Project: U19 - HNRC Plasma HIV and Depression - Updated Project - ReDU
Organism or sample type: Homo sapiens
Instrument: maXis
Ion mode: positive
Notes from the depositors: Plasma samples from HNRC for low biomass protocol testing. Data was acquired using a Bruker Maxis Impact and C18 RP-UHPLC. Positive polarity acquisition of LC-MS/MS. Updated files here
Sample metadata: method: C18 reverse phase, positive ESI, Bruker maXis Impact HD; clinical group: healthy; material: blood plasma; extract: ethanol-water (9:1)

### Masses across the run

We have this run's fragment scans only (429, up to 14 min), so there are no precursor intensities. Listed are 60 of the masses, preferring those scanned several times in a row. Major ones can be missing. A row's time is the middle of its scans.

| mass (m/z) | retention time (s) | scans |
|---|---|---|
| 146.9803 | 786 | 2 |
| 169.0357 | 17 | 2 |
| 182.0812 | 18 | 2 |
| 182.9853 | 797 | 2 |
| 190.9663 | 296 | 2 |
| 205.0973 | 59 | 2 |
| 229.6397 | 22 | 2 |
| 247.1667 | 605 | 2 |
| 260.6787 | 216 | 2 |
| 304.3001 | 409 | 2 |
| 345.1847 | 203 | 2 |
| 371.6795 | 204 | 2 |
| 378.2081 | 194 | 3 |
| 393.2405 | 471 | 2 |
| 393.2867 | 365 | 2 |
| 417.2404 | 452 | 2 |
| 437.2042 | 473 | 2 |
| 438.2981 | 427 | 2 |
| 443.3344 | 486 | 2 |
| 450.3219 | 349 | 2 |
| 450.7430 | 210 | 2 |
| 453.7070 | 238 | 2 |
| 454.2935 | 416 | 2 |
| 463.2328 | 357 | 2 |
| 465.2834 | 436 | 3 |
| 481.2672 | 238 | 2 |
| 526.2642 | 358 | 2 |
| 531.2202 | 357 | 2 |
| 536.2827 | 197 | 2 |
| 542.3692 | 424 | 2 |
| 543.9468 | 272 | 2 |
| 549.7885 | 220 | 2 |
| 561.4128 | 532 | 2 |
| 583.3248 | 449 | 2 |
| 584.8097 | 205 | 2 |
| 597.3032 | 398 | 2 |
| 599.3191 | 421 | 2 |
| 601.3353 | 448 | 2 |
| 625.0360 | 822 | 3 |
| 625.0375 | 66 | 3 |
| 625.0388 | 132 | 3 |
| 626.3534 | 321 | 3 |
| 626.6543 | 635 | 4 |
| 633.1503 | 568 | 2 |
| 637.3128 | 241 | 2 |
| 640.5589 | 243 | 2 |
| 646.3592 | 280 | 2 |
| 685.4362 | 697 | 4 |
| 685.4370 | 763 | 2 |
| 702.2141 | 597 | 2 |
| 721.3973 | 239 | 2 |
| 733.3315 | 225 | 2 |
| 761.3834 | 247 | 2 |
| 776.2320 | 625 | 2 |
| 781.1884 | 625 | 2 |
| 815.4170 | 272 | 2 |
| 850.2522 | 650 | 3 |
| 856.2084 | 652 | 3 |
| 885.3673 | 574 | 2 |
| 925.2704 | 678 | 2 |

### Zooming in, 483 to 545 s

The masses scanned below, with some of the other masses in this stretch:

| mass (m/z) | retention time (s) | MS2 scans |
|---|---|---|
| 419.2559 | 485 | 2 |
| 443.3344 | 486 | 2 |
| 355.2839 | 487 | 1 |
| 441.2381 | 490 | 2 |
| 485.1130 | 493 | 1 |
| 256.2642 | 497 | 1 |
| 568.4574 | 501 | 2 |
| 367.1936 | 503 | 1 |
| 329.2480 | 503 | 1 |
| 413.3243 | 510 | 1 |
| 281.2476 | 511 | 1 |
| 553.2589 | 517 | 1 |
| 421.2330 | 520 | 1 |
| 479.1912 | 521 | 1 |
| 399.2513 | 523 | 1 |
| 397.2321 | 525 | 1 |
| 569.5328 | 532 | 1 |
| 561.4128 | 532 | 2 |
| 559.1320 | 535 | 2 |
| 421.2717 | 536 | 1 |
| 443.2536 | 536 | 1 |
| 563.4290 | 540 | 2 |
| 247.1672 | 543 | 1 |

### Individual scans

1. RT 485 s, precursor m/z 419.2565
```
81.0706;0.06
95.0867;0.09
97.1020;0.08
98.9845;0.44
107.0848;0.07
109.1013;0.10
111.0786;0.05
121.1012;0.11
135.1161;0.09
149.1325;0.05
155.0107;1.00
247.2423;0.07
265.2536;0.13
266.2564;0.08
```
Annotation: Ion formula C21H40O6P+; adduct and structure open. Estimated probability 0.95. Class: Glycerophospholipids.
Peaks:
  m/z 81.0706 C6H9+
  m/z 97.1020 C7H13+
  m/z 98.9845 H4O4P+
  m/z 107.0848 C8H11+
  m/z 109.1013 C8H13+
  m/z 121.1012 C9H13+
  m/z 135.1161 C10H15+
  m/z 149.1325 C11H17+
  m/z 155.0107 C3H8O5P+
  m/z 247.2423 C18H31+ loss of C3H9O6P
  m/z 265.2536 C18H33O+ loss of C3H7O5P

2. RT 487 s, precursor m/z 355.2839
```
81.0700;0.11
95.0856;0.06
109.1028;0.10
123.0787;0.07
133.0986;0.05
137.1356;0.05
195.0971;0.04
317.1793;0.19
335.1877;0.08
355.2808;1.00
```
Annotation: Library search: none. No confident formula. Fragments with one fitting formula: 95.0856 C7H11+, 81.0700 C6H9+.

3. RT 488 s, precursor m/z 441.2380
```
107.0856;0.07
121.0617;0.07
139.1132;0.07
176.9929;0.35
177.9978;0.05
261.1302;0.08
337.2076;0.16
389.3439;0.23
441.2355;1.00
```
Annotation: Tentatively CPA(18:1(9Z)/0:0), CCCCCCCCC=CCCCCCCCC(=O)OCC1COP(=O)(O)O1 or a related isomer (C21H39O6P, [M+Na]+).

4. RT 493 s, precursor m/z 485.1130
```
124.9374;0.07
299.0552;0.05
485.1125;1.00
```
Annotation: Tentative composition C23H21F3N2NaO3S+. This ion alone may not settle the call.

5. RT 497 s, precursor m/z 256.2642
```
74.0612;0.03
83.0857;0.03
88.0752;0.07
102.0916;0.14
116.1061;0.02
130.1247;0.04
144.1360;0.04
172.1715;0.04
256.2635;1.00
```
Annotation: Likely formula C16H33NO ([M+H]+, ion C16H34NO+). This scan alone may not settle the call. Estimated probability 0.77.
Peaks:
  m/z 83.0857 C6H11+ loss of C10H23NO
  m/z 88.0752 C4H10NO+ loss of C12H24
  m/z 102.0916 C5H12NO+ loss of C11H22
  m/z 256.2635 precursor
Candidates for C16H33NO [M+H]+, with the chance of each:
  Palmitamide, CCCCCCCCCCCCCCCC(N)=O, p=0.25
  not listed, p=0.75

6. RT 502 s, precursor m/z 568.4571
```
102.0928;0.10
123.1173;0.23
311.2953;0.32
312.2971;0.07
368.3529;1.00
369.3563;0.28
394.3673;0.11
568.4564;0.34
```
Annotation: Likely formula C33H61NO6 ([M+H]+, ion C33H62NO6+). Estimated probability 0.85.
Peaks:
  m/z 123.1173 C9H15+
  m/z 311.2953 C20H39O2+
  m/z 368.3529 C23H46NO2+
  m/z 394.3673 C25H48NO2+ loss of C8H14O4
  m/z 568.4564 precursor
Candidates for C33H61NO6 [M+H]+, with the chance of each:
  CCCCCCCCCCCCCCCCCC(=O)OCCN1C(C)(C)CC(OC(=O)CCC(=O)O)CC1(C)C (in silico), p=0.21
  not listed, p=0.79

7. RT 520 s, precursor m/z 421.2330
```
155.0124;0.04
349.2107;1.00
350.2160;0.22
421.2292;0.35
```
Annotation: Likely formula C18H39O7P ([M+Na]+, ion C18H39NaO7P+). Estimated probability 0.72.
Peaks:
  m/z 349.2107 C15H35NaO5P+ loss of C3H4O2
  m/z 421.2292 precursor
Candidates for C18H39O7P [M+Na]+, with the chance of each:
  Tri(butoxyethyl)phosphate, CCCCOCCOP(=O)(OCCOCCCC)OCCOCCCC, p=0.18
  2-[2-(2-dodecoxyethoxy)ethoxy]ethyl dihydrogen phosphate, CCCCCCCCCCCCOCCOCCOCCOP(=O)(O)O, p=0.03
  not listed, p=0.79

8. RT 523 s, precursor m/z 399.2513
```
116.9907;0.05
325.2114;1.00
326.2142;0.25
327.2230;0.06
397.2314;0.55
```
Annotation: Appears at about the same time as scan 7, and the two masses fit one molecule, C18H39O7P, as [M+Na]+ there and [M+H]+ here. The ion is then C18H40O7P+.

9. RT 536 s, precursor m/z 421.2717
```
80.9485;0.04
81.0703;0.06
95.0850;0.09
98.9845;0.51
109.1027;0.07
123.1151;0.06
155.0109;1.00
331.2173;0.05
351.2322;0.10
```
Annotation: Likely formula C21H41O6P ([M+H]+, ion C21H42O6P+). Estimated probability 0.74.
Peaks:
  m/z 81.0703 C6H9+
  m/z 95.0850 C7H11+
  m/z 98.9845 H4O4P+
  m/z 155.0109 C3H8O5P+

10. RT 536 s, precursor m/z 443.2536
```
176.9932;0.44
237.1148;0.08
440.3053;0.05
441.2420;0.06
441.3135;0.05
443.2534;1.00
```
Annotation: Appears at about the same time as scan 9, and together they fit one molecule, C21H41O6P, as [M+H]+ there and [M+Na]+ here. The ion is then C21H41NaO6P+.
Peaks:
  m/z 176.9932 C3H7NaO5P+
  m/z 443.2534 precursor

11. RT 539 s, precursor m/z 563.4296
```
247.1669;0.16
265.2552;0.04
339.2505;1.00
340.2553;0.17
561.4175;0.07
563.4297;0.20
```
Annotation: Tentative composition C32H60NaO6+. Estimated probability 0.59.
Peaks:
  m/z 247.1669 C14H24NaO2+
  m/z 339.2505 C18H36NaO4+
  m/z 563.4297 precursor

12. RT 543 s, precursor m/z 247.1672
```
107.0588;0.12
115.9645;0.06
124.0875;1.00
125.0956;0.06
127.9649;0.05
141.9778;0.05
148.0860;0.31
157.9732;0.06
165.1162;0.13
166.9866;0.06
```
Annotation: Tentative composition C12H19N6+. This spectrum alone may not be enough to confirm it. Estimated probability 0.52.
Peaks:
  m/z 124.0875 C6H10N3+ loss of C6H9N3

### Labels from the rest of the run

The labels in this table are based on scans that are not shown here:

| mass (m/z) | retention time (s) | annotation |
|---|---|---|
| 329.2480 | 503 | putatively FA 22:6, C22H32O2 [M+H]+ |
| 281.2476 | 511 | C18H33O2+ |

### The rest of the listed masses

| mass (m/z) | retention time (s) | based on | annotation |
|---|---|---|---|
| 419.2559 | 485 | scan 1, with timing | probably [M+H]+ of the molecule that gives 441.2381 (tentatively CPA(18:1(9Z)/0:0) or an isomer) |
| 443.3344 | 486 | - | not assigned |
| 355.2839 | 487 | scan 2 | not assigned |
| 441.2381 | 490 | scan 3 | tentatively CPA(18:1(9Z)/0:0) or an isomer, C21H39O6P [M+Na]+ |
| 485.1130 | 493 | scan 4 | tentatively C23H21F3N2NaO3S+ |
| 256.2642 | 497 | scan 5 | probably C16H33NO [M+H]+ |
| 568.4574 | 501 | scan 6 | probably C33H61NO6 [M+H]+ |
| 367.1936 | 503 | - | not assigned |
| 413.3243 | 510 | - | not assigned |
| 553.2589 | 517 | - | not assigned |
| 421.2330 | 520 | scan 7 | probably C18H39O7P [M+Na]+ |
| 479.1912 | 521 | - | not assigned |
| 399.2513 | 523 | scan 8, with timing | probably [M+H]+ of the molecule that gives 421.2330 (C18H39O7P) |
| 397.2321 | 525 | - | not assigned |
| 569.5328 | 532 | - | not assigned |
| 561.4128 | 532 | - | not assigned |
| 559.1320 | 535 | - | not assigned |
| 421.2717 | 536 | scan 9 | probably C21H41O6P [M+H]+ |
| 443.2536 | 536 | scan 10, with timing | probably [M+Na]+ of the molecule that gives 421.2717 (C21H41O6P) |
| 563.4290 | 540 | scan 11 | tentatively C32H60NaO6+ |
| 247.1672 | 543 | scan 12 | tentatively C12H19N6+ |

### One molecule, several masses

- At 490 s, 2 masses probably come from one molecule, tentatively CPA(18:1(9Z)/0:0) or an isomer (C21H39O6P): 441.2381 [M+Na]+ and 419.2559 [M+H]+.
- At 520 s, 2 masses probably come from one molecule, C18H39O7P: 421.2330 [M+Na]+ and 399.2513 [M+H]+.
- At 536 s, 2 masses probably come from one molecule, C21H41O6P: 421.2717 [M+H]+ and 443.2536 [M+Na]+.